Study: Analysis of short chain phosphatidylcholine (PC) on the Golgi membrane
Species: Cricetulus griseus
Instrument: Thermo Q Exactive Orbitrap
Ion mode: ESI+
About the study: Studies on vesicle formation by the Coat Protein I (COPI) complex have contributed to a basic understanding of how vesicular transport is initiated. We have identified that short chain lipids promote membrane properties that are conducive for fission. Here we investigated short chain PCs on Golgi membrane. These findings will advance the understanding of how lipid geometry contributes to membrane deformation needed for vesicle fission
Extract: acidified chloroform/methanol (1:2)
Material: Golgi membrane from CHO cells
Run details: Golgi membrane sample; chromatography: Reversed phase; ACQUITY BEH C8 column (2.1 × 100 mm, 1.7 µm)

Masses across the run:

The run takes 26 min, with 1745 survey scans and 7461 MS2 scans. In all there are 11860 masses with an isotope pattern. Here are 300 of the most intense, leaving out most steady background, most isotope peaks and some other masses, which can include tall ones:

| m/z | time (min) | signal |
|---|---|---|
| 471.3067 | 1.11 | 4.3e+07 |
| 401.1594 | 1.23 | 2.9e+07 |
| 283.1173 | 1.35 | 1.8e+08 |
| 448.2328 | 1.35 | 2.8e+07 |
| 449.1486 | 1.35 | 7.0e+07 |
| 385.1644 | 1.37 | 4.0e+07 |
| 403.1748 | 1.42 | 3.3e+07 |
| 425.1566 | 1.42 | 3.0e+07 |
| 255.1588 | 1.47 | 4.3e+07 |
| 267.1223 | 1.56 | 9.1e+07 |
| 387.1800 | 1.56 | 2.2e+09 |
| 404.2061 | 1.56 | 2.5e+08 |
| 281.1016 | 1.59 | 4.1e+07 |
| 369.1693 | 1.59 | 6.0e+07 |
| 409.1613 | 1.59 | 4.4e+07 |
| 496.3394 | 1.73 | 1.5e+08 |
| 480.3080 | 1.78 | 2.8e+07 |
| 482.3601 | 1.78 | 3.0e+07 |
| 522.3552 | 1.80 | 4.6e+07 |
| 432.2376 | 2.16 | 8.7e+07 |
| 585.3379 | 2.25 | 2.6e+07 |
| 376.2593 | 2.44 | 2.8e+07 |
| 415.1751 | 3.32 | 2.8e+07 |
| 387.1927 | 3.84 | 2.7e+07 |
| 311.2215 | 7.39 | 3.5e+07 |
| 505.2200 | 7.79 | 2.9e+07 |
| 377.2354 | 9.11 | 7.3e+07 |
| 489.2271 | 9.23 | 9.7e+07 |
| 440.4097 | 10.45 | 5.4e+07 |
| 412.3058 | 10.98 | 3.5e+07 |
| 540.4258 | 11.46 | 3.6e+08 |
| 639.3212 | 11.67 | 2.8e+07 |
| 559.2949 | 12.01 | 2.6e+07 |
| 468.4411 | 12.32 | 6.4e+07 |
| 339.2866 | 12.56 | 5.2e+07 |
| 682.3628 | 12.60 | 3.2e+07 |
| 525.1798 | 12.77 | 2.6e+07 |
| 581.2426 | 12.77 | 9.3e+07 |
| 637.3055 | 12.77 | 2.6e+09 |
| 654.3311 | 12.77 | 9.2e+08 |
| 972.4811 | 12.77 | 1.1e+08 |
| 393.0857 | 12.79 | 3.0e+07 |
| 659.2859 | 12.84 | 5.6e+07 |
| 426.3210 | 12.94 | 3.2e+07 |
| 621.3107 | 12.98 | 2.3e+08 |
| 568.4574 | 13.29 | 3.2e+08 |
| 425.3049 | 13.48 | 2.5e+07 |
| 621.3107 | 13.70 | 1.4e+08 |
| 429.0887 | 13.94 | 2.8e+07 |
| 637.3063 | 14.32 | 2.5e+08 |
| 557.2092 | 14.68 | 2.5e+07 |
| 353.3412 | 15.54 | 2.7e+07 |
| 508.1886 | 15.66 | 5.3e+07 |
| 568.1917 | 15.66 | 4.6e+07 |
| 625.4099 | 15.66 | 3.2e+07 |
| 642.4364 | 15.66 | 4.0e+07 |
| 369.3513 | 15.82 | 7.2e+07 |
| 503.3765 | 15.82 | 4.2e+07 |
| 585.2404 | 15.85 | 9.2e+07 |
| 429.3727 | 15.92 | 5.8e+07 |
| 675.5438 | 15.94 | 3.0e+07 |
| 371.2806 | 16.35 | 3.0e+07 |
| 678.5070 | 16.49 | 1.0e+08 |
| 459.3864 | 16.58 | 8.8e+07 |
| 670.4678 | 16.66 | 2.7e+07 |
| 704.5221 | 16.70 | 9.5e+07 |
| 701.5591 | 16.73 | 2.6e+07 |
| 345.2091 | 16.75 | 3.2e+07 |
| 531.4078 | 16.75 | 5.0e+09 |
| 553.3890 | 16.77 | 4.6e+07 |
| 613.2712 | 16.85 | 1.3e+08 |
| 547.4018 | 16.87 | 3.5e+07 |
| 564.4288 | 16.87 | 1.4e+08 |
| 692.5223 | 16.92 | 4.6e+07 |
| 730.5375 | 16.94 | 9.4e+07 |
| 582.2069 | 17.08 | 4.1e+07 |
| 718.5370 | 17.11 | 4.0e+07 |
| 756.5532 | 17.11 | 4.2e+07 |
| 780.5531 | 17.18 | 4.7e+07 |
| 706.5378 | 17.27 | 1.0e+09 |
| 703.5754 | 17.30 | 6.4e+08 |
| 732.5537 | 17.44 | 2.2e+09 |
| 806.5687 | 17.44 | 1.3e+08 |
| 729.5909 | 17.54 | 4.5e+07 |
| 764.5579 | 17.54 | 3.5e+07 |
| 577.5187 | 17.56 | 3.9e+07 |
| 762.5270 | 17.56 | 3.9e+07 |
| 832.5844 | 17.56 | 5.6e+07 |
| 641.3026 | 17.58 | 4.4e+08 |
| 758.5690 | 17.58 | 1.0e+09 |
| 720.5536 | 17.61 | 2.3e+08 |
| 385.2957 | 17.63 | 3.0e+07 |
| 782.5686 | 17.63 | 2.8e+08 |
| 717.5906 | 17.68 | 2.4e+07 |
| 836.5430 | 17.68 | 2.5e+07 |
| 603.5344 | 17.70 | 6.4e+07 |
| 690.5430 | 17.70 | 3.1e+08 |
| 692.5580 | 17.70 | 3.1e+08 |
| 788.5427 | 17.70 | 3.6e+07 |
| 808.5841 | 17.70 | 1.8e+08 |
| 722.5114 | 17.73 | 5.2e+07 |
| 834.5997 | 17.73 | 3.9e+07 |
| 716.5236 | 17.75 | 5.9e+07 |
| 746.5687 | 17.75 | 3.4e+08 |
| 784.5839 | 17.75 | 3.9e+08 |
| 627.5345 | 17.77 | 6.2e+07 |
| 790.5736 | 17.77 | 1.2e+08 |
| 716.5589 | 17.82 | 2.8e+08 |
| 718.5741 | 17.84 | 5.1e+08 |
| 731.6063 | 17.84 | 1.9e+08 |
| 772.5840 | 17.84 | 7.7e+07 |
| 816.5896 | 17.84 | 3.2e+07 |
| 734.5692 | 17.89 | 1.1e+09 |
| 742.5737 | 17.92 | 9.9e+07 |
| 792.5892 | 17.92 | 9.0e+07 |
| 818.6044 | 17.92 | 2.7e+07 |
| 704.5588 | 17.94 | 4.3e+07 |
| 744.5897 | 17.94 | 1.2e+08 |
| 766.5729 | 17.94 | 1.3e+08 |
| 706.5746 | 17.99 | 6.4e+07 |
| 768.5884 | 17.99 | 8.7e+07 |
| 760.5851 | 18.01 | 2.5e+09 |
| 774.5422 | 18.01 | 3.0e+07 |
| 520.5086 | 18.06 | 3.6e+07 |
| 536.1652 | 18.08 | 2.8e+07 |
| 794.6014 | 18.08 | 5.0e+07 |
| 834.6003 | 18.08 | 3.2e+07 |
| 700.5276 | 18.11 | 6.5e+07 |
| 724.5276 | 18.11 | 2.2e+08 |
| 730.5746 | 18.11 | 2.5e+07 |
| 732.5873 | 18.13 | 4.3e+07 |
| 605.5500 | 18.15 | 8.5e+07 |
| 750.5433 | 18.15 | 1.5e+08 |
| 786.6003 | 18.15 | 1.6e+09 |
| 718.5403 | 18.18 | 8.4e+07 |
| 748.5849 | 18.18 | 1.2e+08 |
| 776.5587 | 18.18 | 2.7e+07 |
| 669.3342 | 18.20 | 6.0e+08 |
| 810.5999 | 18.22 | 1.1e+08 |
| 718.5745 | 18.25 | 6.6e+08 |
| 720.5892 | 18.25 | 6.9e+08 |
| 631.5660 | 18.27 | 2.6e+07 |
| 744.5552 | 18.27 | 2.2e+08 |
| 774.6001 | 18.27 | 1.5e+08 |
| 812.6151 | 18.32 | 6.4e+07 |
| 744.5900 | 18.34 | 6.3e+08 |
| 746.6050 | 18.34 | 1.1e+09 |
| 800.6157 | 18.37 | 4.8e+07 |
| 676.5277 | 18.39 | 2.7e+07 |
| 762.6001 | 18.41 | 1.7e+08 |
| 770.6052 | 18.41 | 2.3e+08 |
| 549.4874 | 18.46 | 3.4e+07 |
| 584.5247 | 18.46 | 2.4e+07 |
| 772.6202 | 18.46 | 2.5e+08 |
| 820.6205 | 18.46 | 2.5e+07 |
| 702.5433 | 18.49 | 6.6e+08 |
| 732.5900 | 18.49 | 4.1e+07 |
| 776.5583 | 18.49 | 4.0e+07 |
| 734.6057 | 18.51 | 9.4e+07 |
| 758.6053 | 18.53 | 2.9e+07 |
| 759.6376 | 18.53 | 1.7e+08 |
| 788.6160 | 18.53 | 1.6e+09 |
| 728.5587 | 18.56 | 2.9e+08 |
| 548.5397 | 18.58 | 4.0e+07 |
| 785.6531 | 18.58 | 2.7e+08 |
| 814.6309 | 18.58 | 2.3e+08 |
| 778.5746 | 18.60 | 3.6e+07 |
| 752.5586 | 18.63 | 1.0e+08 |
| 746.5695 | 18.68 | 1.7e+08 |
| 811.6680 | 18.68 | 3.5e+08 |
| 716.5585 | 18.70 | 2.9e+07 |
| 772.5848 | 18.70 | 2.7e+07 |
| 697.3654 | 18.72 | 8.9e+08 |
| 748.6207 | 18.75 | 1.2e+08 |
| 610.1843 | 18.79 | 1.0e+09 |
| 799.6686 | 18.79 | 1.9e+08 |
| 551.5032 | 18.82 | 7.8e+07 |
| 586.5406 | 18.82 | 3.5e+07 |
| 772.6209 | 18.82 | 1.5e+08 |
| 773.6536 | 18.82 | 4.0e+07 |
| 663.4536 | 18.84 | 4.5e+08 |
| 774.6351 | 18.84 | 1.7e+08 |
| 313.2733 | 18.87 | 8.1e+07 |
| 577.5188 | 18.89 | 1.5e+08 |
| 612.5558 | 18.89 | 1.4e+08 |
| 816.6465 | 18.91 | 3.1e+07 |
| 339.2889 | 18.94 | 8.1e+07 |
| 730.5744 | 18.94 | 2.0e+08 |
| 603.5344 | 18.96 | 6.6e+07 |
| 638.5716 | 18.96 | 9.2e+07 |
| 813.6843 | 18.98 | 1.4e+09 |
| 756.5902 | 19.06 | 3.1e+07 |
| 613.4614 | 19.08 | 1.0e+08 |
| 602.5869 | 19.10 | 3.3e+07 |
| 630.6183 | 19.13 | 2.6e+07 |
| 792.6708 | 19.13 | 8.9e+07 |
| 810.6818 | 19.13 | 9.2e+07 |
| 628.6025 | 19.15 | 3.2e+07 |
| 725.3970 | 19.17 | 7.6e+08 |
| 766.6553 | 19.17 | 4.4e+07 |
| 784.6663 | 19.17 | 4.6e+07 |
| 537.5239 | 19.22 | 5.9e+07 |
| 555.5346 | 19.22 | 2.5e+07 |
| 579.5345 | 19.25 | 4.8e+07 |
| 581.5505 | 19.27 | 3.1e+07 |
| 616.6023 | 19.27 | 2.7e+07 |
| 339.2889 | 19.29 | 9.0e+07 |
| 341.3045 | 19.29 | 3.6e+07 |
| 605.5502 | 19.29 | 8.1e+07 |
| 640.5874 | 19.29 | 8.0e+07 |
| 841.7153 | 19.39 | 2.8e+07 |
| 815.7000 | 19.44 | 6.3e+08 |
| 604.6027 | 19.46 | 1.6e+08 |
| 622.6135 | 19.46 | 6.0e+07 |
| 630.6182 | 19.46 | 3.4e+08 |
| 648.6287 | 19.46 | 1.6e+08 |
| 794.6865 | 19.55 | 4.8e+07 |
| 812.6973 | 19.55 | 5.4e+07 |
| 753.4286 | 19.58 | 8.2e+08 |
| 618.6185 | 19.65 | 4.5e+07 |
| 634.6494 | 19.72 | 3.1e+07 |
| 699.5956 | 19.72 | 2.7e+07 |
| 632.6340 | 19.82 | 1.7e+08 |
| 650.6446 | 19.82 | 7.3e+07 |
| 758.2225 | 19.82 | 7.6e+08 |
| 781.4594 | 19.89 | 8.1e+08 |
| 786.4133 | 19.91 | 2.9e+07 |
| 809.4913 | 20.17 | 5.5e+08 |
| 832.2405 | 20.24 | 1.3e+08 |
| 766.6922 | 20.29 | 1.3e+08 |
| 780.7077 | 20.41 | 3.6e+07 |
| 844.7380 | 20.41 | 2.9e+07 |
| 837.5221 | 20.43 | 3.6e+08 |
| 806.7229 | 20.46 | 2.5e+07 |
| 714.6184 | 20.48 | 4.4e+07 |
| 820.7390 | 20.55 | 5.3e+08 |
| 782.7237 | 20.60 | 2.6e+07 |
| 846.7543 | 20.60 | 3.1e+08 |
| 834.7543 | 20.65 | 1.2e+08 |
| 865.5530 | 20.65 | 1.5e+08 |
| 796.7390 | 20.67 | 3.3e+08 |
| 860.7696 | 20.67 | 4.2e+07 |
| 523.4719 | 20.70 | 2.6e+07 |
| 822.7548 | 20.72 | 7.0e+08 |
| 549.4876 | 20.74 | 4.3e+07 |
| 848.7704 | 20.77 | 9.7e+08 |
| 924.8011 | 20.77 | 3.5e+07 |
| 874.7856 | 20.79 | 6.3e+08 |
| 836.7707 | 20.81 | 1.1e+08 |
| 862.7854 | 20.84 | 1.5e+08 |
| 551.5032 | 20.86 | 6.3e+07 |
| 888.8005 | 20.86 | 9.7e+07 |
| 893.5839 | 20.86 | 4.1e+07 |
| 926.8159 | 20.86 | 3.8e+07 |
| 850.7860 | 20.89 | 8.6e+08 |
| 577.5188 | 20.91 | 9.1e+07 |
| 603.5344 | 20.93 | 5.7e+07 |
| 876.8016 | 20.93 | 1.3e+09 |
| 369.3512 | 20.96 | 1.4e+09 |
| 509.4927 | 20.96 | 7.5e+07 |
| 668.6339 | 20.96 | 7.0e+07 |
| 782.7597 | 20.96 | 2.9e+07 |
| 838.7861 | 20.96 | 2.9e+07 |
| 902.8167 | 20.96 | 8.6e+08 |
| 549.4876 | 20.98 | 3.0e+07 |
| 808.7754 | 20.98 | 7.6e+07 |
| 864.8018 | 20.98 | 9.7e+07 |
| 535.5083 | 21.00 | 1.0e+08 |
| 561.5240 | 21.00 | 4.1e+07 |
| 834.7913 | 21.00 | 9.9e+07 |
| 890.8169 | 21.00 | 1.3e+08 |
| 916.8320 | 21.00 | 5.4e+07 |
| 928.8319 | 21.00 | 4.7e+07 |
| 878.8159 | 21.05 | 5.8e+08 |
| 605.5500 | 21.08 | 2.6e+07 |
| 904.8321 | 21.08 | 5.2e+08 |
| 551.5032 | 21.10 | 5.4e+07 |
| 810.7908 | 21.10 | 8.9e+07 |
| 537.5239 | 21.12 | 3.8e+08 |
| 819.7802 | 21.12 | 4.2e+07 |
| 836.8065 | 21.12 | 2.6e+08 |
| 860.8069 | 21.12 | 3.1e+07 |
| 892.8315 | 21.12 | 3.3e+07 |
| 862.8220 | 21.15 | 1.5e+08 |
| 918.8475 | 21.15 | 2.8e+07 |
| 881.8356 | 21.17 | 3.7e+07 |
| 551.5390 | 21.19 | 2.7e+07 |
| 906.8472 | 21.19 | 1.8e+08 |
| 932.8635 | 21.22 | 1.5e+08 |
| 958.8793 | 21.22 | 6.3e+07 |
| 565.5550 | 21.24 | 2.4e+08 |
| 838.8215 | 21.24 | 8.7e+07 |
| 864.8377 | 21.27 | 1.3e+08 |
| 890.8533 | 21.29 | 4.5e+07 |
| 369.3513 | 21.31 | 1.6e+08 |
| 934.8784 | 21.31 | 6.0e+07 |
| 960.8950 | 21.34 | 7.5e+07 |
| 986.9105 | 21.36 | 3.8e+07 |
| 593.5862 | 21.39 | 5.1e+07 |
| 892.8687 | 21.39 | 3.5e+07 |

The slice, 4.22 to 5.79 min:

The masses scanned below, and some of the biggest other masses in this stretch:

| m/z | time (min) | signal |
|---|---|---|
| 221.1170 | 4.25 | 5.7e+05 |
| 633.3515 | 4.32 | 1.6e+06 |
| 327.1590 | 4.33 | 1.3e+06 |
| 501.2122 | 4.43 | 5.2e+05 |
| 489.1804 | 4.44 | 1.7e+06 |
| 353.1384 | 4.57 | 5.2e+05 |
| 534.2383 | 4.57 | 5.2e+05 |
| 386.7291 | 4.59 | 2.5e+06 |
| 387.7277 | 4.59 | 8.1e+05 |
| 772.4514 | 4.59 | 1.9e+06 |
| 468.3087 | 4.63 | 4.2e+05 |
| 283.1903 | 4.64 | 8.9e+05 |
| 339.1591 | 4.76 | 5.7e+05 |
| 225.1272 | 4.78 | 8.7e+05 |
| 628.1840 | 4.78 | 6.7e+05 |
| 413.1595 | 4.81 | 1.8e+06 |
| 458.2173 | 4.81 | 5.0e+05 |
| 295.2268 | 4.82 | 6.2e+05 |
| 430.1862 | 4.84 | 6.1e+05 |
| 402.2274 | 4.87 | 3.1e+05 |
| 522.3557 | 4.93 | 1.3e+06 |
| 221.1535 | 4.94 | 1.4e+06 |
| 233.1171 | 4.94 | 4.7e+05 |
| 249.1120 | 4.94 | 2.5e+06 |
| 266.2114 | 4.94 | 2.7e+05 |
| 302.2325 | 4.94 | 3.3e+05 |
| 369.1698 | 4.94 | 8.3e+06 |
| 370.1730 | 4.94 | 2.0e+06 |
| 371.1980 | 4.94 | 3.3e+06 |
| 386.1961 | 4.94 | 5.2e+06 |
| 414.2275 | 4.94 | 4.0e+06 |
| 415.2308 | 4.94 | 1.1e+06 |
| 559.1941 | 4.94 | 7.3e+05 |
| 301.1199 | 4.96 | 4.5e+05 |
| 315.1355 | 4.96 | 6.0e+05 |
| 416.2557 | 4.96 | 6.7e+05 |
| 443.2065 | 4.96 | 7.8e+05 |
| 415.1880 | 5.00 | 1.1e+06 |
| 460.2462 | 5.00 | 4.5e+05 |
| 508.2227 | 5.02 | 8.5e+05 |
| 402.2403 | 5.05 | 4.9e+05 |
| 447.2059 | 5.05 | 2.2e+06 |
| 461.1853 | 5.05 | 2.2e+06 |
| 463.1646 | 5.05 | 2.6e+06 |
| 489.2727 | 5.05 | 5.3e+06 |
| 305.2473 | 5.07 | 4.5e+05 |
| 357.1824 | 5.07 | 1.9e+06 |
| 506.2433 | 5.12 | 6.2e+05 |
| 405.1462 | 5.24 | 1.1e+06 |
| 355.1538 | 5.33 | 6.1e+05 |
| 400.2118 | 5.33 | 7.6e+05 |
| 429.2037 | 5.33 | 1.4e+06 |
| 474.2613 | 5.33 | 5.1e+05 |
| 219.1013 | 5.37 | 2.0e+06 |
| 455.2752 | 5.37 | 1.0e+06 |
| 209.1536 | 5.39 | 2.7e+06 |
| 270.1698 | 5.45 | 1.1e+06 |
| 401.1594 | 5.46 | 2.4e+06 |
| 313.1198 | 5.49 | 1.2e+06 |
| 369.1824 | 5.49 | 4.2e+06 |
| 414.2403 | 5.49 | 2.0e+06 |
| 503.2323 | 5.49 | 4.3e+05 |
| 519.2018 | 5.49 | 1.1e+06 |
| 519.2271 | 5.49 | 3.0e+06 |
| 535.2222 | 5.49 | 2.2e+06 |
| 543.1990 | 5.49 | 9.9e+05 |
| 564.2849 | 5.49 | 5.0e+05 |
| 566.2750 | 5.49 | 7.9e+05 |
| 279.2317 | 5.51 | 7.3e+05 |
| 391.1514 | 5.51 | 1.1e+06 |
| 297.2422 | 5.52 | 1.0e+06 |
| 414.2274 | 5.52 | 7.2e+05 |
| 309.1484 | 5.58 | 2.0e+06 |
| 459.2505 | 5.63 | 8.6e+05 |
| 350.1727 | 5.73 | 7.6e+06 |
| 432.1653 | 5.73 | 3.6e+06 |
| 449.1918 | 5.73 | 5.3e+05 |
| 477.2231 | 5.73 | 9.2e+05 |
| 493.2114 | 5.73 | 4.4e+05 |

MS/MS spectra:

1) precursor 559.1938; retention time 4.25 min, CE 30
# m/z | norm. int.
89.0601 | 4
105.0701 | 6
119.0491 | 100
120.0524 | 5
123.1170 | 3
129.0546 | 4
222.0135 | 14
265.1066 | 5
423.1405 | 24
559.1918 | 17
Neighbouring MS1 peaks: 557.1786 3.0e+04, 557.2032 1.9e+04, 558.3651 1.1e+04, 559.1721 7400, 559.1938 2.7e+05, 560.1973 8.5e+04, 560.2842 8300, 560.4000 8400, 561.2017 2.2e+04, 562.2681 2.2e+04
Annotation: C30H32NaO9+; most likely C30H32O9 as [M+Na]+. No structure assigned. (p = 0.82). Class: Benzene and substituted derivatives.
Annotated peaks:
  m/z 89.0601 C4H9O2+
  m/z 105.0701 C8H9+
  m/z 119.0491 C8H7O+
  m/z 222.0135 C8H7NaO6+•
  m/z 265.1066 C14H17O5+
  m/z 559.1918 C30H32NaO9+ precursor

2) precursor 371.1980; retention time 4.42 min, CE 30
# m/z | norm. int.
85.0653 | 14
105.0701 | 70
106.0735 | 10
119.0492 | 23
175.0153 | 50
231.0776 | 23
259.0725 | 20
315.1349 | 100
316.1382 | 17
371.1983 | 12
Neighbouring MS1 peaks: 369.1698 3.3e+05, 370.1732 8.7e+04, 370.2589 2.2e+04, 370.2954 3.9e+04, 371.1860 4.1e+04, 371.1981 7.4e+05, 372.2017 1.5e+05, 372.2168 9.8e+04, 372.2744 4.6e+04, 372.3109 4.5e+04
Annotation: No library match. No confident formula. Small ions: 105.0701 C8H9+, 85.0653 C5H9O+.

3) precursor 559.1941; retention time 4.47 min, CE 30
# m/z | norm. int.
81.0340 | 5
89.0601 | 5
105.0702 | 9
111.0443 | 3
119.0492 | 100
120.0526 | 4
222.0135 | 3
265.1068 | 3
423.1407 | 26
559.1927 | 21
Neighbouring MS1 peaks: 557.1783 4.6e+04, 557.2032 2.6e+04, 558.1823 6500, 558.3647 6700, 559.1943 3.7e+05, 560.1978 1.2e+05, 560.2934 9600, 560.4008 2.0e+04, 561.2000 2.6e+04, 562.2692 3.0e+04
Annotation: C30H32NaO9+; most likely C30H32O9 as [M+Na]+. No structure assigned. (p = 0.82).
Annotated peaks:
  m/z 81.0340 C5H5O+
  m/z 89.0601 C4H9O2+
  m/z 105.0702 C8H9+
  m/z 119.0492 C8H7O+
  m/z 423.1407 C22H24NaO7+
  m/z 559.1927 C30H32NaO9+ precursor

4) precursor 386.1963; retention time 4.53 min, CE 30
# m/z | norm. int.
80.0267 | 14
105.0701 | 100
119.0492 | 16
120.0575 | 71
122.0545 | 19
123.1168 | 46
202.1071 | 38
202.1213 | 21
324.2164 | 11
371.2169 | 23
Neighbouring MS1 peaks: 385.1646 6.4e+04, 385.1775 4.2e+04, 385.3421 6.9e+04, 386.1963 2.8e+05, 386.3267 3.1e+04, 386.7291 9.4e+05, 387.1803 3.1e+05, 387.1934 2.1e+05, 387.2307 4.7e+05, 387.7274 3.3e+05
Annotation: Tentative composition C22H28NO5+. (p = 0.59) The spectrum may be mixed.
Annotated peaks:
  m/z 80.0267 C5H4O+•
  m/z 105.0701 C8H9+
  m/z 119.0492 C8H7O+
  m/z 120.0575 C8H8O+•
  m/z 202.1071 C9H16NO4+

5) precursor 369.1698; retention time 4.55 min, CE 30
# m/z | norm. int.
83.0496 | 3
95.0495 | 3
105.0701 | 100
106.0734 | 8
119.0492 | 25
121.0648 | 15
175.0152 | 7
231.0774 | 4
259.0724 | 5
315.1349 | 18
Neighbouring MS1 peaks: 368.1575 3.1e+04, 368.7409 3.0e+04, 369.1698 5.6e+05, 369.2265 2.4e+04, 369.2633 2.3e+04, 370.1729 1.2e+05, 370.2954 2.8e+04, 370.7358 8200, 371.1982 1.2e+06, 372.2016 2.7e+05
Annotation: Ion formula C22H25O5+; adduct and structure open. (p = 0.94).
Annotated peaks:
  m/z 105.0701 C8H9+
  m/z 119.0492 C8H7O+
  m/z 121.0648 C8H9O+

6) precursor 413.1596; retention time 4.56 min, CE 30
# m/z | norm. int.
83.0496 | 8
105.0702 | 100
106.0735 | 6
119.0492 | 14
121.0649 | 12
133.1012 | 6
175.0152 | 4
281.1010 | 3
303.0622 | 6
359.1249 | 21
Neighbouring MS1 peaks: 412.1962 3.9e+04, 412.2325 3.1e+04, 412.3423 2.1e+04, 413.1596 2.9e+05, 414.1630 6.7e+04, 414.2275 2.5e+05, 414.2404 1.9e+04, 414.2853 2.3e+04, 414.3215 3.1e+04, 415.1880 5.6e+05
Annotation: Tentative composition C23H25O7+. (p = 0.51).
Annotated peaks:
  m/z 83.0496 C5H7O+
  m/z 105.0702 C8H9+
  m/z 119.0492 C8H7O+
  m/z 121.0649 C8H9O+
  m/z 133.1012 C10H13+

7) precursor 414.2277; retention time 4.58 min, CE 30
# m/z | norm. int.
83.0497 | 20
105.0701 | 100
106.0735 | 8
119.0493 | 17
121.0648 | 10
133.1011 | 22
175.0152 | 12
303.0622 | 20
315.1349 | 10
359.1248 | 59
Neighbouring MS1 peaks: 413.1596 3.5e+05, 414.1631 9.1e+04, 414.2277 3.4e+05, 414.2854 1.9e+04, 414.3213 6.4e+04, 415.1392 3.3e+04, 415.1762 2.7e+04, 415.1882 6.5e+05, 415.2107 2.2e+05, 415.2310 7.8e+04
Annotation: C24H32NO5+; most likely C24H28O5 as [M+NH4]+. No structure assigned. (p = 0.75).
Annotated peaks:
  m/z 83.0497 C5H7O+
  m/z 105.0701 C8H9+
  m/z 119.0493 C8H7O+
  m/z 121.0648 C8H9O+
  m/z 133.1011 C10H13+

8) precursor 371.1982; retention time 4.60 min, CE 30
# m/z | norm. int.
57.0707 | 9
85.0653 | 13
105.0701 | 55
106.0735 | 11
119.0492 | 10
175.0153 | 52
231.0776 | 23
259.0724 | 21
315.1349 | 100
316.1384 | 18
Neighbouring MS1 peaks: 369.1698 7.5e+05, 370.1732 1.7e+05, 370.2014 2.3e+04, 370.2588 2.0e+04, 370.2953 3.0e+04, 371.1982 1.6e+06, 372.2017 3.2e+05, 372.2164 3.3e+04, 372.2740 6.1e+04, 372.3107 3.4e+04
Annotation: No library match. No confident formula. Small ions: 105.0701 C8H9+, 85.0653 C5H9O+.

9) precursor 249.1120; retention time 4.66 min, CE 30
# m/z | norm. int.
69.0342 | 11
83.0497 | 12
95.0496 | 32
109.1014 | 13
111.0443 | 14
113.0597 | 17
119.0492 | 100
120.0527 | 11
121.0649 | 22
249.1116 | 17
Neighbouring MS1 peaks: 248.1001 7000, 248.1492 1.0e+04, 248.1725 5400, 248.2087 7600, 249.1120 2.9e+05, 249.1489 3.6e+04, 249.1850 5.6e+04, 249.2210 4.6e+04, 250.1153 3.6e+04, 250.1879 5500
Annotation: Ion formula C14H17O4+; adduct and structure open. (p = 0.99).
Annotated peaks:
  m/z 69.0342 C4H5O+
  m/z 83.0497 C5H7O+
  m/z 95.0496 C6H7O+
  m/z 109.1014 C8H13+
  m/z 111.0443 C6H7O2+
  m/z 113.0597 C6H9O2+
  m/z 119.0492 C8H7O+
  m/z 121.0649 C8H9O+
  m/z 249.1116 C14H17O4+ precursor
Structure candidates for C14H16O4 [M+H]+, most likely first:
  Cc1ccc(C2OCC3OC=CC(O)C3O2)cc1, p=10%
  none of these, p=90%

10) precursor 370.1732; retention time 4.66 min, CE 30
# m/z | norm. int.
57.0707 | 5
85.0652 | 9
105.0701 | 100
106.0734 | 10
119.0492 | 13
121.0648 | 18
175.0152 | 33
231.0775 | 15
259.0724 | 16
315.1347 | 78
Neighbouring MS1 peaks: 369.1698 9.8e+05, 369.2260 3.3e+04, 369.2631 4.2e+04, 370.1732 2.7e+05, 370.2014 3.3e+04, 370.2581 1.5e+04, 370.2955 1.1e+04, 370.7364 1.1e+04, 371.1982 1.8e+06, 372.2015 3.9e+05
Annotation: Ion formula C22H25O5+; adduct and structure open. What was isolated is the M+1 isotope of that ion.

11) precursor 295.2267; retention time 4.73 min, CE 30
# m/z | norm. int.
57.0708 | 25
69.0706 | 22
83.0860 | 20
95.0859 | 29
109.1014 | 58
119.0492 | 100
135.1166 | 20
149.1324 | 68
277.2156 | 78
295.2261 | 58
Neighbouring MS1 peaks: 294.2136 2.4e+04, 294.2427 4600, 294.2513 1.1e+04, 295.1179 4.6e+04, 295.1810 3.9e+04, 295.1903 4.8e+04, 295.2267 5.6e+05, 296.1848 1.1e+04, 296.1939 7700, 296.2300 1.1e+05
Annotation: Ion formula C18H31O3+; adduct and structure open. (p = 1.00).
Annotated peaks:
  m/z 57.0708 C4H9+
  m/z 69.0706 C5H9+
  m/z 83.0860 C6H11+
  m/z 95.0859 C7H11+
  m/z 109.1014 C8H13+
  m/z 119.0492 C8H7O+
  m/z 135.1166 C10H15+
  m/z 149.1324 C11H17+
  m/z 295.2261 C18H31O3+ precursor

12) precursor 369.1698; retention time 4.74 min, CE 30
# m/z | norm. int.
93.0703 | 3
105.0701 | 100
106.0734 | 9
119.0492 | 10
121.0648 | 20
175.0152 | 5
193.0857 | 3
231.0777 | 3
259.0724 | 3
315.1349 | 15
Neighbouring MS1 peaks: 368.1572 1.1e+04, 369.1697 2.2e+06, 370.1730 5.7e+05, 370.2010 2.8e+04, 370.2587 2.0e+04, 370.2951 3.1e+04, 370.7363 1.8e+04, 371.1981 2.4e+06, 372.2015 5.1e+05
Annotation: Ion formula C22H25O5+; adduct and structure open. (p = 0.94).
Annotated peaks:
  m/z 105.0701 C8H9+
  m/z 119.0492 C8H7O+
  m/z 121.0648 C8H9O+

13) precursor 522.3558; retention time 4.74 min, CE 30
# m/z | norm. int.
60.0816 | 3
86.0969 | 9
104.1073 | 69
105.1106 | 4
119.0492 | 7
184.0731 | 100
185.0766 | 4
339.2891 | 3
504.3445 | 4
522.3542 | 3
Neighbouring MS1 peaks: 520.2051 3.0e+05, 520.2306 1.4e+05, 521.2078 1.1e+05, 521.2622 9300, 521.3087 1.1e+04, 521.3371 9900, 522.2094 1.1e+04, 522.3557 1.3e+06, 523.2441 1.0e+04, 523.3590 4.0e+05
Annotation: Lipid: LPC 18:1 (C26H52NO7P, [M+H]+).
Annotated peaks:
  m/z 86.0969 C5H12N+
  m/z 104.1073 C5H14NO+
  m/z 119.0492 C8H7O+
  m/z 184.0731 C5H15NO4P+
  m/z 522.3542 C26H53NO7P+ precursor

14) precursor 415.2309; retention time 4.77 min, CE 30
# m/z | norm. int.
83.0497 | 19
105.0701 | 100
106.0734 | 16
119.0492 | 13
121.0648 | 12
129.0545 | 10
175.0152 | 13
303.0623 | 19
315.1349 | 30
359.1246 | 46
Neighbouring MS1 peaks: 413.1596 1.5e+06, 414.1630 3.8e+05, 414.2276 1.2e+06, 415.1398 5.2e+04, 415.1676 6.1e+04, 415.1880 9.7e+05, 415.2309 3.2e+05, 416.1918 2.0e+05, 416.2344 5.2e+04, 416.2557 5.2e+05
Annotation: C24H32NO5+; most likely C24H28O5 as [M+NH4]+. No structure assigned. What was isolated is the M+1 isotope of that ion. (p = 0.71) The spectrum may be mixed.

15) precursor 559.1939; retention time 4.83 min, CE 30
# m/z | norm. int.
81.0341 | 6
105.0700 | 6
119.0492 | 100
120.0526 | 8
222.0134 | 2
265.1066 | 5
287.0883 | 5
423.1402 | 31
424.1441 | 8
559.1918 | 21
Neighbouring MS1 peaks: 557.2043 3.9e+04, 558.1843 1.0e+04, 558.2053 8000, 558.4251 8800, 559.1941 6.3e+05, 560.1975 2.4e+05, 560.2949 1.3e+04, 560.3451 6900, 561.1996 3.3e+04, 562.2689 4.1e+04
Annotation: C30H32NaO9+; most likely C30H32O9 as [M+Na]+. No structure assigned. (p = 0.82).
Annotated peaks:
  m/z 81.0341 C5H5O+
  m/z 105.0700 C8H9+
  m/z 119.0492 C8H7O+
  m/z 265.1066 C14H17O5+
  m/z 559.1918 C30H32NaO9+ precursor

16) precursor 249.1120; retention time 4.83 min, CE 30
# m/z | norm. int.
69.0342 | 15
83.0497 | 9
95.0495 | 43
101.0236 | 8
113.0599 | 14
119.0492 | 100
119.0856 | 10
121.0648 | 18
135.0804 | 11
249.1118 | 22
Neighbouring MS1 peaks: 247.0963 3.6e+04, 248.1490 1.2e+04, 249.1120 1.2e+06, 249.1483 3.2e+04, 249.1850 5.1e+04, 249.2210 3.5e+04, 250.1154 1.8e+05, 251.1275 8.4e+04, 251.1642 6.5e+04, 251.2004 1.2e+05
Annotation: Ion formula C14H17O4+; adduct and structure open. (p = 0.99).
Annotated peaks:
  m/z 69.0342 C4H5O+
  m/z 83.0497 C5H7O+
  m/z 95.0495 C6H7O+
  m/z 101.0236 C4H5O3+
  m/z 113.0599 C6H9O2+
  m/z 119.0492 C8H7O+
  m/z 119.0856 C9H11+
  m/z 121.0648 C8H9O+
  m/z 135.0804 C9H11O+
  m/z 249.1118 C14H17O4+ precursor

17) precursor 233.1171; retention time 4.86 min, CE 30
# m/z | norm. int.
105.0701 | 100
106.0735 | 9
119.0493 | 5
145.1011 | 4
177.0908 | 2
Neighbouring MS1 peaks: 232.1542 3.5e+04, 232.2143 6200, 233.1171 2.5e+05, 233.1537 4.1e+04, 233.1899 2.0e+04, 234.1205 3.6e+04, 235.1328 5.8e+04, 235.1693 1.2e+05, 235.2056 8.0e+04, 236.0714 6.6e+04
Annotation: Ion formula C14H17O3+; adduct and structure open. (p = 0.98).
Annotated peaks:
  m/z 105.0701 C8H9+
  m/z 119.0493 C8H7O+
  m/z 145.1011 C11H13+ loss of C3H4O3

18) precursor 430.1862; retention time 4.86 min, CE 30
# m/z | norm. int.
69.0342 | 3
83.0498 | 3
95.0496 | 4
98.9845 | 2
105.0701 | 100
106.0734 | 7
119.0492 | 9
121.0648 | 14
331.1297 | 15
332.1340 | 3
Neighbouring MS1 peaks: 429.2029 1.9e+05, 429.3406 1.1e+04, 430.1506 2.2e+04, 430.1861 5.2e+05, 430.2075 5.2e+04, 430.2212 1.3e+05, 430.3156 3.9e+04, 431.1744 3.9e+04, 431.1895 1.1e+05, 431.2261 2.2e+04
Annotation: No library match. No confident formula. Small ions: 121.0648 C8H9O+, 105.0701 C8H9+.

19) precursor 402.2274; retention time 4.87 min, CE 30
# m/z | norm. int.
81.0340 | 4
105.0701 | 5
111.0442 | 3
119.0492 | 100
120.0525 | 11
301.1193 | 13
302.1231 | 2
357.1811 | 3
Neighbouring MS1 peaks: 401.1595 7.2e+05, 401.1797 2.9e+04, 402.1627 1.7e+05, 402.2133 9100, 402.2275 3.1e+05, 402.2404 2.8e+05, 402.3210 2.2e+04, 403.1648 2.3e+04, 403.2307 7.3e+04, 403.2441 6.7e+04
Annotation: Tentative composition C23H32NO5+. (p = 0.75) The spectrum may be mixed.
Annotated peaks:
  m/z 105.0701 C8H9+
  m/z 119.0492 C8H7O+

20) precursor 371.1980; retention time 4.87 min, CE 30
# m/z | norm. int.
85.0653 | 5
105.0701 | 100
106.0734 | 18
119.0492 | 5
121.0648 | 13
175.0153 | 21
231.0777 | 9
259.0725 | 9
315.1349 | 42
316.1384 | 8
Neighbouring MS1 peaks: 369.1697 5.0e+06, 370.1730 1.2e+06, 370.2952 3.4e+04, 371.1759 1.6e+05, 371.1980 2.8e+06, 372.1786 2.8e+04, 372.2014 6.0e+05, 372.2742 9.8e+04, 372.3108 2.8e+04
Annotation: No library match. No confident formula. Small ions: 121.0648 C8H9O+, 105.0701 C8H9+, 85.0653 C5H9O+.

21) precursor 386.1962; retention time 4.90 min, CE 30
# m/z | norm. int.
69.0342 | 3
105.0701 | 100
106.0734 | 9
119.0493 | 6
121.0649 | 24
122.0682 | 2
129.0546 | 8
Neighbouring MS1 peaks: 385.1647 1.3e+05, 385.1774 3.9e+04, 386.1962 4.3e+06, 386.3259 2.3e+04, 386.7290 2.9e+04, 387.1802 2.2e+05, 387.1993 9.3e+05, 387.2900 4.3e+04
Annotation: Tentative composition C22H28NO5+. (p = 0.78).
Annotated peaks:
  m/z 105.0701 C8H9+
  m/z 119.0493 C8H7O+
  m/z 121.0649 C8H9O+
  m/z 129.0546 C6H9O3+

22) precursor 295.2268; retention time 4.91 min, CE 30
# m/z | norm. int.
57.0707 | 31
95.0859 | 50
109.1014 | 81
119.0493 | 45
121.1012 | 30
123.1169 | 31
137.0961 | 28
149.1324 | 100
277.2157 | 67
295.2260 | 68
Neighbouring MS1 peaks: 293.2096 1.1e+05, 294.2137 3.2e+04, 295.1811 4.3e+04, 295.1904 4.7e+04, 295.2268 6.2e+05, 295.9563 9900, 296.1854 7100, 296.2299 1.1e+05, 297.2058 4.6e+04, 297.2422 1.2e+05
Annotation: Ion formula C18H31O3+; adduct and structure open. (p = 1.00).
Annotated peaks:
  m/z 57.0707 C4H9+
  m/z 95.0859 C7H11+
  m/z 109.1014 C8H13+
  m/z 119.0493 C8H7O+
  m/z 121.1012 C9H13+
  m/z 137.0961 C9H13O+
  m/z 149.1324 C11H17+
  m/z 277.2157 C18H29O2+ loss of H2O
  m/z 295.2260 C18H31O3+ precursor

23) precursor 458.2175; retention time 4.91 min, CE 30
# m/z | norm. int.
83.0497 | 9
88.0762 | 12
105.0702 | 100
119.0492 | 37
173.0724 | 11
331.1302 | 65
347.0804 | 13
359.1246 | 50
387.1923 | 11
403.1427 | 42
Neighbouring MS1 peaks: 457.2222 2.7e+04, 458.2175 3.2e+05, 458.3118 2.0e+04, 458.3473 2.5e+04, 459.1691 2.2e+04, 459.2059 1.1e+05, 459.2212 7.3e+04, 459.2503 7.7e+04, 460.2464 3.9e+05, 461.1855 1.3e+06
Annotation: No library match. No confident formula. Small ions: 105.0702 C8H9+, 88.0762 C4H10NO+, 83.0497 C5H7O+.

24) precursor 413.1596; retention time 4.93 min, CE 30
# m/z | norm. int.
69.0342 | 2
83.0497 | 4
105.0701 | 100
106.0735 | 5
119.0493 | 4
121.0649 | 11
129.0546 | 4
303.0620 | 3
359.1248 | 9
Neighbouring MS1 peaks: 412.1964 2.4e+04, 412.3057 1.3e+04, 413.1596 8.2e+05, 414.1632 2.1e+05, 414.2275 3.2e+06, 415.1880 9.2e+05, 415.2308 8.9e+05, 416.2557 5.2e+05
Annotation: Tentative composition C23H25O7+. (p = 0.51).
Annotated peaks:
  m/z 83.0497 C5H7O+
  m/z 105.0701 C8H9+
  m/z 119.0493 C8H7O+
  m/z 121.0649 C8H9O+

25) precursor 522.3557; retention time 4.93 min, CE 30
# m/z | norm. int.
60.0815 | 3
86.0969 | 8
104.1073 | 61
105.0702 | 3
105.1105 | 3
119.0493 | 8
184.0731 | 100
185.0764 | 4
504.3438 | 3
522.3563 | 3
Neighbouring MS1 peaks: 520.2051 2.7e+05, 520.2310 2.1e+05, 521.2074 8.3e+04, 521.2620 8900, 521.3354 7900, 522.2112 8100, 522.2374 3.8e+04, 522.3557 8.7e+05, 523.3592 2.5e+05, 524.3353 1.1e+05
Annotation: lysophosphatidylcholine; LPC 18:1; C26H52NO7P; [M+H]+.
Annotated peaks:
  m/z 86.0969 C5H12N+
  m/z 104.1073 C5H14NO+
  m/z 119.0493 C8H7O+
  m/z 184.0731 C5H15NO4P+
  m/z 522.3563 C26H53NO7P+ precursor

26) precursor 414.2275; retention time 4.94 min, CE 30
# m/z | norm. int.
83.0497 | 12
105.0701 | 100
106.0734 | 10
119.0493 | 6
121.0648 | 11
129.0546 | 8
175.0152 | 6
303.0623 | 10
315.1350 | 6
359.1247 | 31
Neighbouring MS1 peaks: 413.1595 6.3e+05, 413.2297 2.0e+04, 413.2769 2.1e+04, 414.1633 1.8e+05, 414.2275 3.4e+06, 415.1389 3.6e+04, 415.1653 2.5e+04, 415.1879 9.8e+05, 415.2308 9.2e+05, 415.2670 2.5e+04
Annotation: C24H32NO5+; most likely C24H28O5 as [M+NH4]+. No structure assigned. (p = 0.75).
Annotated peaks:
  m/z 83.0497 C5H7O+
  m/z 105.0701 C8H9+
  m/z 119.0493 C8H7O+
  m/z 121.0648 C8H9O+
  m/z 129.0546 C6H9O3+

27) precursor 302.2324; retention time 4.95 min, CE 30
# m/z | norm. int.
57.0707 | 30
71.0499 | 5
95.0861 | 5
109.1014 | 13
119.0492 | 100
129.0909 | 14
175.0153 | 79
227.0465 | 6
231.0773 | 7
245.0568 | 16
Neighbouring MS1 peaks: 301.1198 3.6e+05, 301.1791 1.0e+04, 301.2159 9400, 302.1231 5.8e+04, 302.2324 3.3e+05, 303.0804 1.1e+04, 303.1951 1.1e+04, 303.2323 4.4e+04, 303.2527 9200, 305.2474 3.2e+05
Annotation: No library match. No confident formula. Small ions: 129.0909 C7H13O2+, 109.1014 C8H13+, 95.0861 C7H11+, 71.0499 C4H7O+.

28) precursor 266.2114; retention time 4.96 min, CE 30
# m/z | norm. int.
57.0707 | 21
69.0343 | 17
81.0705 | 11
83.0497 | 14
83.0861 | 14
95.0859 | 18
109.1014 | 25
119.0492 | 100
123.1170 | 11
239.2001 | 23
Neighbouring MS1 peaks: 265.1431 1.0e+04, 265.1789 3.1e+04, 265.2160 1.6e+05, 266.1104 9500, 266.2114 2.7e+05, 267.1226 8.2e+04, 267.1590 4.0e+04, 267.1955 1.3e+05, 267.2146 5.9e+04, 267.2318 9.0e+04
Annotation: Tentative composition C16H28NO2+. (p = 0.78).
Annotated peaks:
  m/z 57.0707 C4H9+
  m/z 69.0343 C4H5O+
  m/z 81.0705 C6H9+
  m/z 83.0497 C5H7O+
  m/z 83.0861 C6H11+
  m/z 95.0859 C7H11+
  m/z 109.1014 C8H13+
  m/z 119.0492 C8H7O+
  m/z 239.2001 C15H27O2+ loss of HCN

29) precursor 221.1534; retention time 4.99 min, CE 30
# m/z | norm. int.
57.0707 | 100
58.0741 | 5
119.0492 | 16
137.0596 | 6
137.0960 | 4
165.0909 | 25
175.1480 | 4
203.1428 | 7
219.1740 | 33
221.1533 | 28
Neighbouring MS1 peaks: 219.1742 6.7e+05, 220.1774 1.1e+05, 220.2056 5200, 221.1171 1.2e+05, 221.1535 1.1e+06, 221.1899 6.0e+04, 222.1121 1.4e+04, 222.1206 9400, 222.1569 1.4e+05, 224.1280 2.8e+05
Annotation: [M+H]+ of C14H20O2; best candidate, uncertain: 2,6-Di-tert-butyl-1,4-benzoquinone, CC(C)(C)C1=CC(=O)C=C(C(C)(C)C)C1=O. (p = 0.59).
Annotated peaks:
  m/z 57.0707 C4H9+
  m/z 119.0492 C8H7O+
  m/z 137.0596 C8H9O2+ loss of C6H12
  m/z 165.0909 C10H13O2+ loss of C4H8
  m/z 175.1480 C13H19+ loss of CH2O2
  m/z 203.1428 C14H19O+ loss of H2O
  m/z 221.1533 C14H21O2+ precursor
Structure candidates for C14H20O2 [M+H]+, most likely first:
  2,6-Di-tert-butyl-1,4-benzoquinone, CC(C)(C)C1=CC(=O)C=C(C(C)(C)C)C1=O, p=59%
  CC(C)(C)C1=CC(=O)C(C(C)(C)C)=CC1=O, p=13%
  3,5-Di-tert-butyl-o-benzoquinone, CC(C)(C)C1=CC(=O)C(=O)C(C(C)(C)C)=C1, p=5%
  none of these, p=23%

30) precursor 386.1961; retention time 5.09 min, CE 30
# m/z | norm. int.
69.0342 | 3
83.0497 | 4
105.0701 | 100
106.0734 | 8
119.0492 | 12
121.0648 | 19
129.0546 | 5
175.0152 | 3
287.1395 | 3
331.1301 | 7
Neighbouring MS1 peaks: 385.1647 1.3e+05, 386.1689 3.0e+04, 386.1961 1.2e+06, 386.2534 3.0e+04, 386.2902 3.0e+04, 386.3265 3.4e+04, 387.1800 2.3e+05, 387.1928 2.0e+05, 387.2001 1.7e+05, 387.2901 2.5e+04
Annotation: C22H28NO5+; most likely C22H24O5 as [M+NH4]+. No structure assigned. (p = 0.76).
Annotated peaks:
  m/z 105.0701 C8H9+
  m/z 119.0492 C8H7O+
  m/z 121.0648 C8H9O+
  m/z 129.0546 C6H9O3+
Structure candidates for C22H24O5 [M+NH4]+, most likely first:
  Cc1ccc(C2OCC3OC4COC(c5ccc(C)cc5)OC4C3O2)cc1 (in silico), p=12%
  none of these, p=88%

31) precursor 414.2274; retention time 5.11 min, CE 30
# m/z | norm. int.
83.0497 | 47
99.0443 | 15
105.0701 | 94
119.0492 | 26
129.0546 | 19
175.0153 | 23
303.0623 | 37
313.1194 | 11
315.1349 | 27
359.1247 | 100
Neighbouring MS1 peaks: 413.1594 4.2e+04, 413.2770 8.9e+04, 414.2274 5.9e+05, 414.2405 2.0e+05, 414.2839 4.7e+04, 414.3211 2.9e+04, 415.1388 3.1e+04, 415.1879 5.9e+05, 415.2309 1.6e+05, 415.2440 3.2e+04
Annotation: C24H32NO5+; most likely C24H28O5 as [M+NH4]+. No structure assigned. (p = 0.76).
Annotated peaks:
  m/z 83.0497 C5H7O+
  m/z 99.0443 C5H7O2+
  m/z 105.0701 C8H9+
  m/z 119.0492 C8H7O+
  m/z 129.0546 C6H9O3+

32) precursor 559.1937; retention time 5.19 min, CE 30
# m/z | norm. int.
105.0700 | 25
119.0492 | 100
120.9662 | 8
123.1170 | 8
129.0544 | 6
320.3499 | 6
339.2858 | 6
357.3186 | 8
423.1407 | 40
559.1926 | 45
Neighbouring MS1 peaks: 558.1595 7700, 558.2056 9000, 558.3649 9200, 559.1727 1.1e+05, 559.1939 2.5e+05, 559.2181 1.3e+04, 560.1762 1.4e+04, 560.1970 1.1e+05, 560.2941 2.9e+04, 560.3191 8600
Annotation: C30H32NaO9+; most likely C30H32O9 as [M+Na]+. No structure assigned. (p = 0.81).
Annotated peaks:
  m/z 105.0700 C8H9+
  m/z 119.0492 C8H7O+
  m/z 129.0544 C6H9O3+
  m/z 423.1407 C22H24NaO7+
  m/z 559.1926 C30H32NaO9+ precursor

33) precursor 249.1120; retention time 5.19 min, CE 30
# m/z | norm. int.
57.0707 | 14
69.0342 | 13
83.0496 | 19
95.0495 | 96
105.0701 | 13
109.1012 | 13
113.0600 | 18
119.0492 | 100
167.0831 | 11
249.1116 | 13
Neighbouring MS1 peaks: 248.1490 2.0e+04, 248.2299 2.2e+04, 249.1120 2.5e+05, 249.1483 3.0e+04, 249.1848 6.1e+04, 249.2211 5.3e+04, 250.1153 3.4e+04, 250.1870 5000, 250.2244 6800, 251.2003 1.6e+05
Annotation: Ion formula C14H17O4+; adduct and structure open. A better scan would help confirm this. (p = 0.96).
Annotated peaks:
  m/z 57.0707 C4H9+
  m/z 69.0342 C4H5O+
  m/z 83.0496 C5H7O+
  m/z 95.0495 C6H7O+
  m/z 105.0701 C8H9+
  m/z 109.1012 C8H13+
  m/z 113.0600 C6H9O2+
  m/z 119.0492 C8H7O+
  m/z 249.1116 C14H17O4+ precursor

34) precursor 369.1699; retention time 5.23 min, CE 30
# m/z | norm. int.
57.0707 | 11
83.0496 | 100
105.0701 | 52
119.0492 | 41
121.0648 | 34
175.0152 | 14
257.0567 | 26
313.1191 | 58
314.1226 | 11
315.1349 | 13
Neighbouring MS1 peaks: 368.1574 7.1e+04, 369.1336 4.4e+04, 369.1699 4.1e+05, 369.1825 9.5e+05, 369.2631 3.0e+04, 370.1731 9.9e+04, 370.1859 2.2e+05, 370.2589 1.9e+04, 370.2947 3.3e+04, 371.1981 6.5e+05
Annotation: Comes out with scan 30, and the two masses fit one molecule, C22H24O5, as [M+NH4]+ there and [M+H]+ here. That would make the ion C22H25O5+.
Annotated peaks:
  m/z 57.0707 C4H9+
  m/z 83.0496 C5H7O+
  m/z 105.0701 C8H9+
  m/z 119.0492 C8H7O+
  m/z 121.0648 C8H9O+

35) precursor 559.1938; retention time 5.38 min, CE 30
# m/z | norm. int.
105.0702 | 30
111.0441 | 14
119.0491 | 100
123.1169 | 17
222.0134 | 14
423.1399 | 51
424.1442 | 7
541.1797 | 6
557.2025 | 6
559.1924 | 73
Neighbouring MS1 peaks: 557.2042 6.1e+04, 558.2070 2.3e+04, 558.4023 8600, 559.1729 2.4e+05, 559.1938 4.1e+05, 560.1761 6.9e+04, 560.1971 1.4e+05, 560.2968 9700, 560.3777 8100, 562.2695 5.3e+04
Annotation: C30H32NaO9+; most likely C30H32O9 as [M+Na]+. No structure assigned. (p = 0.80).
Annotated peaks:
  m/z 105.0702 C8H9+
  m/z 111.0441 C6H7O2+
  m/z 119.0491 C8H7O+
  m/z 222.0134 C8H7NaO6+•
  m/z 559.1924 C30H32NaO9+ precursor

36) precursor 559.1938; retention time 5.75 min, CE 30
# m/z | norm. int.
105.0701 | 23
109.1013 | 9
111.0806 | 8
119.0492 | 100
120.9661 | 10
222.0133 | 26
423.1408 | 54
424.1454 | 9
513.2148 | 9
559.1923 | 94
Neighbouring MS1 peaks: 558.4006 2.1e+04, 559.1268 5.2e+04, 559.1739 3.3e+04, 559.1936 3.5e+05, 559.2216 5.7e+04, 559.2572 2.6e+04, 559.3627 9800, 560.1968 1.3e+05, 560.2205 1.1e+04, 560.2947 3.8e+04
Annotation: C30H32NaO9+; most likely C30H32O9 as [M+Na]+. No structure assigned. (p = 0.80).
Annotated peaks:
  m/z 105.0701 C8H9+
  m/z 109.1013 C8H13+
  m/z 111.0806 C7H11O+
  m/z 119.0492 C8H7O+
  m/z 222.0133 C8H7NaO6+•
  m/z 423.1408 C22H24NaO7+
  m/z 559.1923 C30H32NaO9+ precursor

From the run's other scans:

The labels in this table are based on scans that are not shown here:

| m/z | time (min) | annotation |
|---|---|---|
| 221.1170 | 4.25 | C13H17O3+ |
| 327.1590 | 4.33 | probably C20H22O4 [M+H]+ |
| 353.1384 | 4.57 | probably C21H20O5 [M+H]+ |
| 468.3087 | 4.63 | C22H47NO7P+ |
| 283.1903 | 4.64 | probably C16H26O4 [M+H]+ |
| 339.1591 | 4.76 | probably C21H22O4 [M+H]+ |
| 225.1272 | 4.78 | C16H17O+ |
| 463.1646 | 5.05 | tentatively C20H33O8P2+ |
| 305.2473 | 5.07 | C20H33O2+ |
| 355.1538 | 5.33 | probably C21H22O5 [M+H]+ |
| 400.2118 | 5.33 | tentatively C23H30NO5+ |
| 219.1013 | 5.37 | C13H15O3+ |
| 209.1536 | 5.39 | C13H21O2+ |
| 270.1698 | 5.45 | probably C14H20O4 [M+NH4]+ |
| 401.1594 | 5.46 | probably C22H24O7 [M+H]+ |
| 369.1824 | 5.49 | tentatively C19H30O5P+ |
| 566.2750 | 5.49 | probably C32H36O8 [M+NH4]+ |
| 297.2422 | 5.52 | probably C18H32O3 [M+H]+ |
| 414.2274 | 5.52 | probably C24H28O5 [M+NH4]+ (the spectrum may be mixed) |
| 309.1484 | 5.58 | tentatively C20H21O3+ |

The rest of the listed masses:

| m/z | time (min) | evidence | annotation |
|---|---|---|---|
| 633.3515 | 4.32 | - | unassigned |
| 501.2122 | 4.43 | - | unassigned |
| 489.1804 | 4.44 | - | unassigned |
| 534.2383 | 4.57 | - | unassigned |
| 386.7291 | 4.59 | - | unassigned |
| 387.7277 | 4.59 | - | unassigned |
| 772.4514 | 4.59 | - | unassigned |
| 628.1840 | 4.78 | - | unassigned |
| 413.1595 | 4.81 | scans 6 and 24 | tentatively C23H25O7+ |
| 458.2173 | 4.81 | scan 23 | unassigned |
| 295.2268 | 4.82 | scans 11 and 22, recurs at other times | C18H31O3+ (perhaps background, or a peak's tail) |
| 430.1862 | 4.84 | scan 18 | unassigned |
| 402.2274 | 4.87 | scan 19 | tentatively C23H32NO5+ (the spectrum may be mixed) |
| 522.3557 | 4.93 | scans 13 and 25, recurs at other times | LPC 18:1, C26H52NO7P [M+H]+ (perhaps background, or a peak's tail) |
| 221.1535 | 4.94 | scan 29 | tentatively 2,6-Di-tert-butyl-1,4-benzoquinone, C14H20O2 [M+H]+, usually a lab contaminant |
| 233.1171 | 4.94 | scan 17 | C14H17O3+ |
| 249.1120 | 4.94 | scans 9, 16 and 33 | C14H17O4+ |
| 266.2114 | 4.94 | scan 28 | tentatively C16H28NO2+ |
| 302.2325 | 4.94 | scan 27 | unassigned |
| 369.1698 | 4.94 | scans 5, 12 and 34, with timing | probably [M+H]+ of the molecule that gives 386.1961 (C22H24O5) |
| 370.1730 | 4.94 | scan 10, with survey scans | probably an isotope peak of 369.1698 |
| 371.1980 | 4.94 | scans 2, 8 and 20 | unassigned |
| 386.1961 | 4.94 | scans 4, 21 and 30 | probably C22H24O5 [M+NH4]+ |
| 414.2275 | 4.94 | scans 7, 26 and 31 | probably C24H28O5 [M+NH4]+ |
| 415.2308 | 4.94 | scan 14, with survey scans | probably an isotope peak of 414.2275 |
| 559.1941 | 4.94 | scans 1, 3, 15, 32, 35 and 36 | probably C30H32O9 [M+Na]+ |
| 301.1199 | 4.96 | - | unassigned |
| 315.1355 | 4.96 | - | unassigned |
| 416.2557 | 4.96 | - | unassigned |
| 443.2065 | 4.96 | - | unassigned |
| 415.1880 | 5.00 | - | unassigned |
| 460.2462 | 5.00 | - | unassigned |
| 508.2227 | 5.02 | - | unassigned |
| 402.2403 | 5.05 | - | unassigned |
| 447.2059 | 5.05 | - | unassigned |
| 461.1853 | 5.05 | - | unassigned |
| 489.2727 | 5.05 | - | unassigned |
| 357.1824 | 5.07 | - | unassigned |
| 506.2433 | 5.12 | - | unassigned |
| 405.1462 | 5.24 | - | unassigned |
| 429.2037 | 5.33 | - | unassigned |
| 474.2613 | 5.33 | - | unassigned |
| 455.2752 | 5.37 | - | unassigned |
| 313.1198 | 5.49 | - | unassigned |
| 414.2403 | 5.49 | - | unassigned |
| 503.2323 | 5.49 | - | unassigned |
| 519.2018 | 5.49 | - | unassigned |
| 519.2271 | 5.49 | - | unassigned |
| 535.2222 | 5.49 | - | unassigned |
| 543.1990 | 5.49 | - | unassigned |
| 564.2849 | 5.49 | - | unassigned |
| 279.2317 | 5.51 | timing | probably [M+H-H2O]+ of the molecule that gives 297.2422 (C18H32O3) |
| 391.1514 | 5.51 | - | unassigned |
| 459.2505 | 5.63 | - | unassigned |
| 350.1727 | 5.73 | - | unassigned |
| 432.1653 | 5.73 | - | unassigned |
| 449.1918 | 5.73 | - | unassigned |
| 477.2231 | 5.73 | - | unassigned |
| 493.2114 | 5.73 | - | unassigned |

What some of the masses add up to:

- At 4.94 min, 2 masses probably come from one molecule, C22H24O5: 386.1961 [M+NH4]+ and 369.1698 [M+H]+.
- At 5.52 min, 2 masses probably come from one molecule, C18H32O3: 297.2422 [M+H]+ and 279.2317 [M+H-H2O]+.